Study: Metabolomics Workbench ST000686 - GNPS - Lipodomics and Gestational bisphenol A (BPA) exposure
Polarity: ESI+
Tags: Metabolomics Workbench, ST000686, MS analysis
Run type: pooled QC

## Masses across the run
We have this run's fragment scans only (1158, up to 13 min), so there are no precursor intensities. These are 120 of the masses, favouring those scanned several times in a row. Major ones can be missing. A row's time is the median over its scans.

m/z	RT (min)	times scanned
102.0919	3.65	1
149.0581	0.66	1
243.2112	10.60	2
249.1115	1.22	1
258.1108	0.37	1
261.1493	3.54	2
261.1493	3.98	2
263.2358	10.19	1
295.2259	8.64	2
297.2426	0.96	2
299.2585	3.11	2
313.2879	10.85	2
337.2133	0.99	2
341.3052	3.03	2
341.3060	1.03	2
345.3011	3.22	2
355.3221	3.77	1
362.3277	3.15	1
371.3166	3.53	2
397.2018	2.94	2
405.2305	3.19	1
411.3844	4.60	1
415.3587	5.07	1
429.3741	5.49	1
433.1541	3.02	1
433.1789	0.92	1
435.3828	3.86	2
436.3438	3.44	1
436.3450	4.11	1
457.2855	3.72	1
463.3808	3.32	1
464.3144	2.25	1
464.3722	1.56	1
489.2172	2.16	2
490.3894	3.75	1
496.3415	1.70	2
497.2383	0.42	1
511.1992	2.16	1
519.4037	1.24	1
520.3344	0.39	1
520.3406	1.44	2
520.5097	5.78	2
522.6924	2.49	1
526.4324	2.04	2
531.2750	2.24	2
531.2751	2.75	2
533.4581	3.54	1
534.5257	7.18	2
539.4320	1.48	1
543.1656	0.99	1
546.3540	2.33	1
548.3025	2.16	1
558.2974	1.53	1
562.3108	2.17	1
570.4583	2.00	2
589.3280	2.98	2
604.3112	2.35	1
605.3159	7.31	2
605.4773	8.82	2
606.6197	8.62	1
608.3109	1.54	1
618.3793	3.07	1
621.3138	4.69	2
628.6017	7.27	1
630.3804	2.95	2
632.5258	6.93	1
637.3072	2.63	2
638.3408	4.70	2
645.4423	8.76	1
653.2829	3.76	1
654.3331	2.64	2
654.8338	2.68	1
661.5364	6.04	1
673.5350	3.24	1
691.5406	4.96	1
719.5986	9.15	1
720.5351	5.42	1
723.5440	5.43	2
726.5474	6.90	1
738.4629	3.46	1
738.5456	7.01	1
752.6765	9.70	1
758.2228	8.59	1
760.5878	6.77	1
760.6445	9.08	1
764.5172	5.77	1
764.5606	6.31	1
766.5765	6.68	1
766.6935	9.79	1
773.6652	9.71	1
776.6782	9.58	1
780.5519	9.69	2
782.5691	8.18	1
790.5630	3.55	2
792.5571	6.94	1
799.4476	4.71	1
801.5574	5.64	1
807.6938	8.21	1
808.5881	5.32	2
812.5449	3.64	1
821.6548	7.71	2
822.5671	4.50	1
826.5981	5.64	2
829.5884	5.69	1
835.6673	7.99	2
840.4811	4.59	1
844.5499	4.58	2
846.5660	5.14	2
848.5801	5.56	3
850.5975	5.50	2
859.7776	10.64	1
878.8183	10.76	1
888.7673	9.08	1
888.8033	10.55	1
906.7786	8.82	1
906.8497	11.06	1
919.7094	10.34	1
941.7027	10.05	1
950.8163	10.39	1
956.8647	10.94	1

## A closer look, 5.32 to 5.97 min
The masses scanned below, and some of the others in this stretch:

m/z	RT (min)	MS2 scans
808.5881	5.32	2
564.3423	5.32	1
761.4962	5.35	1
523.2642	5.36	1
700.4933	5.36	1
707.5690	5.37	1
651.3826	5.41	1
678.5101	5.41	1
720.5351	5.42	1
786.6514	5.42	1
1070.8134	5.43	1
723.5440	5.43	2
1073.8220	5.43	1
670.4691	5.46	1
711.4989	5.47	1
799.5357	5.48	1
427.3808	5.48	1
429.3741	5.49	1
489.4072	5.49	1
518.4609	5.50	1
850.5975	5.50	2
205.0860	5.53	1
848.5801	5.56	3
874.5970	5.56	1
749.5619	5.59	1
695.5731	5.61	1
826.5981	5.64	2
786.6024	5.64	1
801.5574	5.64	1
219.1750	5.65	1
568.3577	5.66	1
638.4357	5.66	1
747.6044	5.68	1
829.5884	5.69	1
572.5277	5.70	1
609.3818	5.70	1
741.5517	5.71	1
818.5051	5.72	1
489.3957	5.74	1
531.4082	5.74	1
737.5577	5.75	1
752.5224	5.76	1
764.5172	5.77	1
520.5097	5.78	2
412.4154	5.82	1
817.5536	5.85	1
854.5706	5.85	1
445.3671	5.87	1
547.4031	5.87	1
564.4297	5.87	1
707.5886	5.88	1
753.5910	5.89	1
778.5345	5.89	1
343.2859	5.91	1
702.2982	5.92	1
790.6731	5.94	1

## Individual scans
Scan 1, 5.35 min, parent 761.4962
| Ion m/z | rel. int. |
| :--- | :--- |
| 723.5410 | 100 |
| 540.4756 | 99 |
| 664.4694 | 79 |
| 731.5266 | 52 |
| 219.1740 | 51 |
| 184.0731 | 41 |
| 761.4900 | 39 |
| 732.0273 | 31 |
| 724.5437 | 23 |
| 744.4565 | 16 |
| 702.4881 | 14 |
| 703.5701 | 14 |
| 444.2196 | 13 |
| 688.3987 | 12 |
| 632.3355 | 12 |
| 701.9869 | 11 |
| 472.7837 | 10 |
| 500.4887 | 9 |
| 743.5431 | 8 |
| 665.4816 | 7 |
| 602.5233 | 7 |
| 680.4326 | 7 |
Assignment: Best ion formula, uncertain: C39H76KN2NaO6P+. Another ion of the same compound would help confirm this.

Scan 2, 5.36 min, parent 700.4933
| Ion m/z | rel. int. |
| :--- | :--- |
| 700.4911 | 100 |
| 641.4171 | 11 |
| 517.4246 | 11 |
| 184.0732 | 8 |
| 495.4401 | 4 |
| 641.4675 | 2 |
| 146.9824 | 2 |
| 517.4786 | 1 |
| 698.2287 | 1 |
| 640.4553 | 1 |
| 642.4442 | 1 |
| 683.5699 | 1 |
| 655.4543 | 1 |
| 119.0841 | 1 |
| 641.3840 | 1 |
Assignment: Tentatively the lipid PC 28:0 (C36H72NO8P, [M+Na]+). Confidence 0.63.
Fragment ions:
146.9824 C2H5NaO4P+
641.4171 C33H63NaO8P+ (loss of C3H9N)
642.4442 C33H66NNaO7P+ (loss of C3H6O)
700.4911 precursor

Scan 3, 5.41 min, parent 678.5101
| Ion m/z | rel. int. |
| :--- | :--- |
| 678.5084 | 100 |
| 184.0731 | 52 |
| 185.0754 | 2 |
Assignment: Elutes with scan 2, and the two masses fit one molecule, C36H72NO8P, as [M+Na]+ there and [M+H]+ here. PC 28:0, C36H72NO8P, [M+H]+; phosphatidylcholine by its class-specific fragments.
Fragment ions:
184.0731 C5H15NO4P+
678.5084 precursor

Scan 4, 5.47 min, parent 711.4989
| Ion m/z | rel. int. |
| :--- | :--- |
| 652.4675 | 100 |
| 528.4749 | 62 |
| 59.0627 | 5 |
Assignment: Best ion formula, uncertain: C42H67N2O7+. Another ion of the same compound would help confirm this. Confidence 0.62.
Fragment ions:
652.4675 C41H64O6+•

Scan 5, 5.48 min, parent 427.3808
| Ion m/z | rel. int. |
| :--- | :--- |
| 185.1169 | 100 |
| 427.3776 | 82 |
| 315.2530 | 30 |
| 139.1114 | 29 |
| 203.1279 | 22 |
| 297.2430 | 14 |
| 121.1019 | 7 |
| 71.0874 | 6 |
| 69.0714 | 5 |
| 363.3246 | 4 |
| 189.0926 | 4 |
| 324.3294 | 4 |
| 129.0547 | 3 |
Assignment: Ion C26H51O4+, likely [M+H]+ of C26H50O4; structure open. Confidence 0.99. Likely class: Fatty Acyls.
Fragment ions:
121.1019 C9H13+
139.1114 C9H15O+
185.1169 C10H17O3+
203.1279 C10H19O4+
297.2430 C18H33O3+
315.2530 C18H35O4+
363.3246 C24H43O2+
427.3776 precursor

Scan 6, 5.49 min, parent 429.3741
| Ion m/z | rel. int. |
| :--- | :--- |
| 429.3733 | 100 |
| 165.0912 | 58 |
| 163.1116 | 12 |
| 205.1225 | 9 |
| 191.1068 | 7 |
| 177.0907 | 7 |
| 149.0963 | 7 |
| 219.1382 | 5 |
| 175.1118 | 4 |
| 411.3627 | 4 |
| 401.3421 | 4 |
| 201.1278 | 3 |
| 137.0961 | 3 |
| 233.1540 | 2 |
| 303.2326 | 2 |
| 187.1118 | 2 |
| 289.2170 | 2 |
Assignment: Ion formula C29H49O2+; adduct and structure open. Confidence 0.99. Likely class: Prenol lipids.
Fragment ions:
137.0961 C9H13O+
149.0963 C10H13O+
163.1116 C11H15O+
165.0912 C10H13O2+
175.1118 C12H15O+
177.0907 C11H13O2+
191.1068 C12H15O2+
201.1278 C14H17O+
205.1225 C13H17O2+
219.1382 C14H19O2+
233.1540 C15H21O2+
303.2326 C20H31O2+
401.3421 C27H45O2+ (loss of C2H4)
411.3627 C29H47O+ (loss of H2O)
429.3733 precursor

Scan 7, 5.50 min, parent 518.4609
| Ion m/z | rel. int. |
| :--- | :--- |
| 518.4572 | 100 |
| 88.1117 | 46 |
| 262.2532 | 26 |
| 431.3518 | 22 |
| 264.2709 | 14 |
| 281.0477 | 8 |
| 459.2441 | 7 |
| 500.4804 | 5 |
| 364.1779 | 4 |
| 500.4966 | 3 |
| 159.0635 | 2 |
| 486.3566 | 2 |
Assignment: Low-mass fragments fit 88.1117 C5H14N+. Formula candidates: C33H60NO3+, score 0.23.

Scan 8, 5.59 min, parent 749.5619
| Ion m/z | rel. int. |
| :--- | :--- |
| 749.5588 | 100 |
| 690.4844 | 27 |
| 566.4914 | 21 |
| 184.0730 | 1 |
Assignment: Ion C41H79N2NaO6P+, likely [M+Na]+ of C41H79N2O6P; structure open. Confidence 0.99.
Fragment ions:
690.4844 C38H70NNaO6P+ (loss of C3H9N)
749.5588 precursor

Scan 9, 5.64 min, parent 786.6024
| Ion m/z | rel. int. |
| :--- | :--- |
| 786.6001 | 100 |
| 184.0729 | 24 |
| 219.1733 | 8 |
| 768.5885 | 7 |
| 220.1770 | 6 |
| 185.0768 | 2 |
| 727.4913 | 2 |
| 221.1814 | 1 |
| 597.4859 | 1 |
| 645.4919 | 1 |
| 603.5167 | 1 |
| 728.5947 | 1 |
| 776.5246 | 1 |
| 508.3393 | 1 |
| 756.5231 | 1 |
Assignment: Lipid: PC 36:2 (C44H84NO8P, [M+H]+). Sum composition; the individual chains are not resolved.
Fragment ions:
184.0729 C5H15NO4P+
219.1733 C15H23O+
597.4859 C32H70O7P+
728.5947 C42H83NO6P+ (loss of C2H2O2)
768.5885 C44H83NO7P+ (loss of H2O)
786.6001 precursor

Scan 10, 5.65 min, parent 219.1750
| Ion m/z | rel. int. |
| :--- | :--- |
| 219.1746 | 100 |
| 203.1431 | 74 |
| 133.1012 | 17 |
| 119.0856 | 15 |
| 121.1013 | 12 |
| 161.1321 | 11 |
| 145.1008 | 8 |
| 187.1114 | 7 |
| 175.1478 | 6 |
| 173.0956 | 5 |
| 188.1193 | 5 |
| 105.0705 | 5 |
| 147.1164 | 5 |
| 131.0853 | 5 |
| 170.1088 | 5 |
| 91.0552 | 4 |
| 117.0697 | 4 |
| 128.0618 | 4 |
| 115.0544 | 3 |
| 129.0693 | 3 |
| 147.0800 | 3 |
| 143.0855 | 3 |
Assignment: Ion formula C15H23O+; adduct and structure open. Confidence 1.00.
Fragment ions:
91.0552 C7H7+
105.0705 C8H9+
115.0544 C9H7+
117.0697 C9H9+
119.0856 C9H11+
121.1013 C9H13+ (loss of C6H10O)
131.0853 C10H11+ (loss of C5H12O)
133.1012 C10H13+ (loss of C5H10O)
145.1008 C11H13+ (loss of C4H10O)
147.0800 C10H11O+ (loss of C5H12)
147.1164 C11H15+ (loss of C4H8O)
161.1321 C12H17+ (loss of C3H6O)
175.1478 C13H19+ (loss of C2H4O)
203.1431 C14H19O+ (loss of CH4)
219.1746 precursor

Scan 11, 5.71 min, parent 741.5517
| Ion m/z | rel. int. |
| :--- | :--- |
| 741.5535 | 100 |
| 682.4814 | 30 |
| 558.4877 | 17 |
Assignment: Ion C39H79N2NaO7P+, likely [M+Na]+ of C39H79N2O7P; structure open. Confidence 0.97.
Fragment ions:
682.4814 C36H70NNaO7P+ (loss of C3H9N)
741.5535 precursor

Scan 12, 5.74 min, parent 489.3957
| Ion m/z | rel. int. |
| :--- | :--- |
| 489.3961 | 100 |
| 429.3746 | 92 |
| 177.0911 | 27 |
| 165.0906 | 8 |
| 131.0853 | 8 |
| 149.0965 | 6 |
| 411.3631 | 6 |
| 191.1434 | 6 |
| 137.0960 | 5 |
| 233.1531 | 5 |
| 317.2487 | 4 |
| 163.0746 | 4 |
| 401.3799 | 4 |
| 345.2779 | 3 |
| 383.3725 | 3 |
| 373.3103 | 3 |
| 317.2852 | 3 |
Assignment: Ion formula C31H53O4+; adduct and structure open. Confidence 0.98.
Fragment ions:
131.0853 C10H11+
137.0960 C9H13O+
149.0965 C10H13O+
163.0746 C10H11O2+
165.0906 C10H13O2+
177.0911 C11H13O2+
191.1434 C13H19O+
233.1531 C15H21O2+
317.2487 C21H33O2+
401.3799 C28H49O+ (loss of C3H4O3)
411.3631 C29H47O+ (loss of C2H6O3)
429.3746 C29H49O2+ (loss of C2H4O2)
489.3961 precursor

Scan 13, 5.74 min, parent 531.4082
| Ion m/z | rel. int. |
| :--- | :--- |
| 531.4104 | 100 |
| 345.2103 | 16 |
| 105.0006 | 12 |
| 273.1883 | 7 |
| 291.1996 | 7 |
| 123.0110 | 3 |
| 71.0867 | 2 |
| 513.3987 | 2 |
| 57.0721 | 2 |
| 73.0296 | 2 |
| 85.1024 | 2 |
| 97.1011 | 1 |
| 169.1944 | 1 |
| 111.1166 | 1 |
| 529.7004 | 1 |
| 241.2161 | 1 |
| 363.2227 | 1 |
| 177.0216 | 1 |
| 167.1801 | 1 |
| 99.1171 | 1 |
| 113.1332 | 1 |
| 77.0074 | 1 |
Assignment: Ion C30H59O5S+, likely [M+H]+ of C30H58O5S; structure open. Confidence 0.93. Likely class: Carboxylic acids and derivatives.
Fragment ions:
71.0867 C5H11+
73.0296 C3H5O2+
85.1024 C6H13+
97.1011 C7H13+
99.1171 C7H15+
105.0006 C3H5O2S+
111.1166 C8H15+
113.1332 C8H17+
123.0110 C3H7O3S+
167.1801 C12H23+
169.1944 C12H25+
177.0216 C6H9O4S+
241.2161 C15H29O2+
273.1883 C15H29O2S+
291.1996 C15H31O3S+
345.2103 C18H33O4S+
363.2227 C18H35O5S+
513.3987 C30H57O4S+ (loss of H2O)
531.4104 precursor
Chance of each structure for C30H58O5S [M+H]+:
CCCCCCCCCCCCOC(=O)CCSCCC(=O)OCCCCCCCCCCCCO (in silico): 0.14
Didodecyl 3,3'-sulphinylbispropionate, CCCCCCCCCCCCOC(=O)CC[S+]([O-])CCC(=O)OCCCCCCCCCCCC: 0.13
CCCCCCCCCCCCOC(=O)CCSCCC(=O)OCCCCCCC(O)CCCCC: 0.08
other: 0.65

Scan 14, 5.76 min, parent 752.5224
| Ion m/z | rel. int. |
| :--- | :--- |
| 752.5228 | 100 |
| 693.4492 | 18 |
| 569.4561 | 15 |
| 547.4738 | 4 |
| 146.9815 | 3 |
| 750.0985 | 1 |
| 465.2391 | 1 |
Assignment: Ion C40H76NNaO8P+, likely [M+Na]+ of C40H76NO8P; structure open. Confidence 0.98. Likely class: Glycerophospholipids.
Fragment ions:
146.9815 C2H5NaO4P+
693.4492 C37H67NaO8P+ (loss of C3H9N)
752.5228 precursor

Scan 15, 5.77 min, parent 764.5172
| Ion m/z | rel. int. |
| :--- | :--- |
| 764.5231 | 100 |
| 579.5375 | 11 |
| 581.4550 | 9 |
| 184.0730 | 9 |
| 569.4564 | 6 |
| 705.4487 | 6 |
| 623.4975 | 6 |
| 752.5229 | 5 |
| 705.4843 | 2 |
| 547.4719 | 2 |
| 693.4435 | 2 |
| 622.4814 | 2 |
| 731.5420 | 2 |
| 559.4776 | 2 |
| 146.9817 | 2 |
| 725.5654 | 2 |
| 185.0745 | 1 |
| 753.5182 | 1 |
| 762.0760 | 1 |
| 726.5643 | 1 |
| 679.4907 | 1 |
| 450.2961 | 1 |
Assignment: Best ion formula, uncertain: C41H76NNaO8P+. Confidence 0.56.
Fragment ions:
146.9817 C2H5NaO4P+
579.5375 C37H71O4+
623.4975 C39H68NaO4+
693.4435 C37H67NaO8P+ (loss of C4H9N)
705.4487 C38H67NaO8P+ (loss of C3H9N)
764.5231 precursor

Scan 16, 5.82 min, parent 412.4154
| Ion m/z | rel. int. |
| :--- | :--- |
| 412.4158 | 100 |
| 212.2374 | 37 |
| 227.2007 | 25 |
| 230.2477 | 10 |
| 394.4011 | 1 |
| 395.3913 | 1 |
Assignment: Ion C26H54NO2+, likely [M+H]+ of C26H53NO2; structure open. Confidence 1.00. Likely class: Fatty Acyls.
Fragment ions:
212.2374 C14H30N+
227.2007 C14H27O2+
230.2477 C14H32NO+
412.4158 precursor
Chance of each structure for C26H53NO2 [M+H]+:
CCCCCCCCCCCCNCCOC(=O)CCCCCCCCCCC (in silico): 0.14
other: 0.86

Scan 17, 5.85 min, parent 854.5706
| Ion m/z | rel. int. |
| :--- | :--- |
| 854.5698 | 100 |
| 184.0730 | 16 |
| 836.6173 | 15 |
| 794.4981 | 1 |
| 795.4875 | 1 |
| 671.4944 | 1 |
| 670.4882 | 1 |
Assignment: PC 42:10, C50H80NO8P, [M+H]+; phosphatidylcholine by its class-specific fragments. Sum composition; the individual chains are not resolved.
Fragment ions:
184.0730 C5H15NO4P+
854.5698 precursor

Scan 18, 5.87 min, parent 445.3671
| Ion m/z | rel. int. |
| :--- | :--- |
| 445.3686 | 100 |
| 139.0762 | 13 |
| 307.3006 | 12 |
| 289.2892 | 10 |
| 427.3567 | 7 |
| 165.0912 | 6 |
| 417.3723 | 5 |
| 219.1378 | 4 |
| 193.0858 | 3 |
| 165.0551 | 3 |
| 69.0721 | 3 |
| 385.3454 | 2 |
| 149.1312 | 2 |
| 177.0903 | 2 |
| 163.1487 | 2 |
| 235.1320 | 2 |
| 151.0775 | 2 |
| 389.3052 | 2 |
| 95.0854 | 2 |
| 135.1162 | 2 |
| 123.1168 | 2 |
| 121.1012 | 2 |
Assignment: Ion formula C29H49O3+; adduct and structure open. Confidence 0.98.
Fragment ions:
95.0854 C7H11+
121.1012 C9H13+
123.1168 C9H15+
135.1162 C10H15+
139.0762 C8H11O2+
163.1487 C12H19+
165.0551 C9H9O3+
165.0912 C10H13O2+
177.0903 C11H13O2+
193.0858 C11H13O3+
219.1378 C14H19O2+
235.1320 C14H19O3+
289.2892 C21H37+
307.3006 C21H39O+
385.3454 C27H45O+ (loss of C2H4O2)
389.3052 C25H41O3+ (loss of C4H8)
417.3723 C28H49O2+ (loss of CO)
427.3567 C29H47O2+ (loss of H2O)
445.3686 precursor

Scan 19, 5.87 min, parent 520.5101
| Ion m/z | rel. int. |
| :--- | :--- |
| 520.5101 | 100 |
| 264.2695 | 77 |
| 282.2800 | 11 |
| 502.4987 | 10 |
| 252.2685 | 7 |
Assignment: ceramide; Cer 18:1;O2/16:0; C34H67NO3; [M+H-H2O]+. Double-bond positions are not determined.
Fragment ions:
252.2685 C17H34N+
264.2695 C18H34N+
282.2800 C18H36NO+
502.4987 C34H64NO+ (loss of H2O)
520.5101 precursor

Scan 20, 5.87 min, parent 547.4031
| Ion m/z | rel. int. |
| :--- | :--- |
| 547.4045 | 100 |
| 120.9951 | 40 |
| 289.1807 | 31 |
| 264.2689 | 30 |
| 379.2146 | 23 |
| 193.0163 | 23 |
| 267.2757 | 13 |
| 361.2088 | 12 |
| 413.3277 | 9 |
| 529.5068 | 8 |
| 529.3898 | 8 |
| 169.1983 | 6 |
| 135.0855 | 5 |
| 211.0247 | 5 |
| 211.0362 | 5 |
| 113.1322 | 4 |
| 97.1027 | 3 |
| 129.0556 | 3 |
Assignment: Ion C30H59O6S+, likely [M+H]+ of C30H58O6S; structure open. Confidence 0.89.
Fragment ions:
113.1322 C8H17+
120.9951 C3H5O3S+
129.0556 C6H9O3+
193.0163 C6H9O5S+
289.1807 C18H25O3+
379.2146 C18H35O6S+
413.3277 C24H45O5+
529.3898 C30H57O5S+ (loss of H2O)
547.4045 precursor
Chance of each structure for C30H58O6S [M+H]+:
Propanoic acid, 3,3'-sulfonylbis-, didodecyl ester, CCCCCCCCCCCCOC(=O)CCS(=O)(=O)CCC(=O)OCCCCCCCCCCCC: 0.49
other: 0.51

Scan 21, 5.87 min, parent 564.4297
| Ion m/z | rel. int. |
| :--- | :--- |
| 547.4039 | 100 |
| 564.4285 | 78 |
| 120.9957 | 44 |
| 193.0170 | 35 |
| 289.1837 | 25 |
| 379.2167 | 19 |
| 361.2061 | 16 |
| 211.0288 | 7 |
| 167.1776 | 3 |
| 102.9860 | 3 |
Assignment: Elutes with scan 20, and together they fit one molecule, C30H58O6S, as [M+H]+ there and [M+NH4]+ here. [M+NH4]+ of C30H58O6S; a weak lead is Propanoic acid, 3,3'-sulfonylbis-, didodecyl ester, CCCCCCCCCCCCOC(=O)CCS(=O)(=O)CCC(=O)OCCCCCCCCCCCC or something close to it. Confidence 0.61.
Fragment ions:
120.9957 C3H5O3S+
193.0170 C6H9O5S+
289.1837 C15H29O3S+
379.2167 C18H35O6S+
547.4039 C30H59O6S+ (loss of NH3)
564.4285 precursor

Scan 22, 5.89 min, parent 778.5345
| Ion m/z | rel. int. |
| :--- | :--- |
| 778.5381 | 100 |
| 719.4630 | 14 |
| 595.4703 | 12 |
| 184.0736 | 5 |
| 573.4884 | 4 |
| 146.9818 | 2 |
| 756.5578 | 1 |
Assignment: Best ion formula, uncertain: C42H78NNaO8P+. Confidence 0.51. Likely class: Glycerophospholipids.
Fragment ions:
146.9818 C2H5NaO4P+
719.4630 C39H69NaO8P+ (loss of C3H9N)
778.5381 precursor

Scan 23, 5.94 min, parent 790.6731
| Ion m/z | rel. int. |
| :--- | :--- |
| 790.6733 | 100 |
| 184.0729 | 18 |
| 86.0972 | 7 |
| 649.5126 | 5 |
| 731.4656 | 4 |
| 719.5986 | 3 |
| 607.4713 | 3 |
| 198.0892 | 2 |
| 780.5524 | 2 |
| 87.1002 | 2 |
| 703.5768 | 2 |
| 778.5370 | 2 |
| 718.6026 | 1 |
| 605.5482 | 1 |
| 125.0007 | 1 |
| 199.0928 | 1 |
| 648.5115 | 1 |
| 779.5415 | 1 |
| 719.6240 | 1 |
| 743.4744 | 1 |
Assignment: ether phosphatidylcholine; PC O-37:0; C45H92NO7P; [M+H]+. Sum composition; the individual chains are not resolved.
Fragment ions:
86.0972 C5H12N+
125.0007 C2H6O4P+
184.0729 C5H15NO4P+
198.0892 C6H17NO4P+
607.4713 C33H68O7P+
649.5126 C36H74O7P+
790.6733 precursor

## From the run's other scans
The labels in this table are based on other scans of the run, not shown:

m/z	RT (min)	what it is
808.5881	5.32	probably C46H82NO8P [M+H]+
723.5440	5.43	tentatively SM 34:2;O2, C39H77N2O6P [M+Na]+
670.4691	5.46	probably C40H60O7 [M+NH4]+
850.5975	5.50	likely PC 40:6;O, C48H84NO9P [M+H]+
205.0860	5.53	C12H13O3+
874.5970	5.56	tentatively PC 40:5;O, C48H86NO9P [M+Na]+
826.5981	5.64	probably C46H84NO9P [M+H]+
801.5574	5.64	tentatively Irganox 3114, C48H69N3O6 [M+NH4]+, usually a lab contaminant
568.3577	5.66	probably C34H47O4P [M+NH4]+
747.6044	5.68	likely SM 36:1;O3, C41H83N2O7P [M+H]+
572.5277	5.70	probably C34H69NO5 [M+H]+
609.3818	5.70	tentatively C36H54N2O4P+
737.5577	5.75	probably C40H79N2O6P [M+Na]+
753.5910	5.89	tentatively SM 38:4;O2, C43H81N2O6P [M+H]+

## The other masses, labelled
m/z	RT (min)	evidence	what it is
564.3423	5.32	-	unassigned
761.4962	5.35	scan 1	tentatively C39H76KN2NaO6P+
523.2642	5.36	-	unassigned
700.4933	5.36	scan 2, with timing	probably [M+Na]+ of the molecule that gives 678.5101 (PC 28:0)
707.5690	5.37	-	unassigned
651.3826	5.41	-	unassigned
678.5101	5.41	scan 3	PC 28:0, C36H72NO8P [M+H]+
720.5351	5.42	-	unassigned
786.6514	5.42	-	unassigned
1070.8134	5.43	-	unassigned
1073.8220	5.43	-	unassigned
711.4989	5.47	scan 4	tentatively C42H67N2O7+
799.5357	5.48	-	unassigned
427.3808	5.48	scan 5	probably C26H50O4 [M+H]+
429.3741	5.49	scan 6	C29H49O2+
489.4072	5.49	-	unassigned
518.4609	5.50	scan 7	unassigned
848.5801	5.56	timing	probably [M+Na]+ of the molecule that gives 826.5981 (C46H84NO9P)
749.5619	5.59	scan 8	probably C41H79N2O6P [M+Na]+
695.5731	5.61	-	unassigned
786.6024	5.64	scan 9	PC 36:2, C44H84NO8P [M+H]+
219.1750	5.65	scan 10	C15H23O+
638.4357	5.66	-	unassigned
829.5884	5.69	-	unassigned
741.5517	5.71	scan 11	probably C39H79N2O7P [M+Na]+
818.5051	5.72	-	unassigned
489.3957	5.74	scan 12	C31H53O4+
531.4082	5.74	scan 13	probably C30H58O5S [M+H]+
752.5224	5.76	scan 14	probably C40H76NO8P [M+Na]+
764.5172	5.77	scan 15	tentatively C41H76NNaO8P+
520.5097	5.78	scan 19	Cer 18:1;O2/16:0, C34H67NO3 [M+H-H2O]+
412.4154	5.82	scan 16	probably C26H53NO2 [M+H]+
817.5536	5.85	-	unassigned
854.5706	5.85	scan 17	PC 42:10, C50H80NO8P [M+H]+
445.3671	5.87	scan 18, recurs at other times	C29H49O3+ (perhaps background, or a peak's tail)
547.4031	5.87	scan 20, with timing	probably [M+H]+ of the molecule that gives 564.4297 (C30H58O6S), usually a lab contaminant
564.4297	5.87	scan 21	tentatively Propanoic acid, 3,3'-sulfonylbis-, didodecyl ester or an isomer, C30H58O6S [M+NH4]+, usually a lab contaminant
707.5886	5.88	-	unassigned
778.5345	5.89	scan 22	tentatively C42H78NNaO8P+
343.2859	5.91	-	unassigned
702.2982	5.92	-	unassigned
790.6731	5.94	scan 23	PC O-37:0, C45H92NO7P [M+H]+

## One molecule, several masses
- At 5.41 min, 2 masses probably come from one molecule, PC 28:0 (C36H72NO8P): 678.5101 [M+H]+ and 700.4933 [M+Na]+.
- At 5.64 min, 2 masses probably come from one molecule, C46H84NO9P: 826.5981 [M+H]+ and 848.5801 [M+Na]+.
- At 5.87 min, 2 masses probably come from one molecule, tentatively Propanoic acid, 3,3'-sulfonylbis-, didodecyl ester or an isomer (C30H58O6S), usually a lab contaminant: 564.4297 [M+NH4]+ and 547.4031 [M+H]+.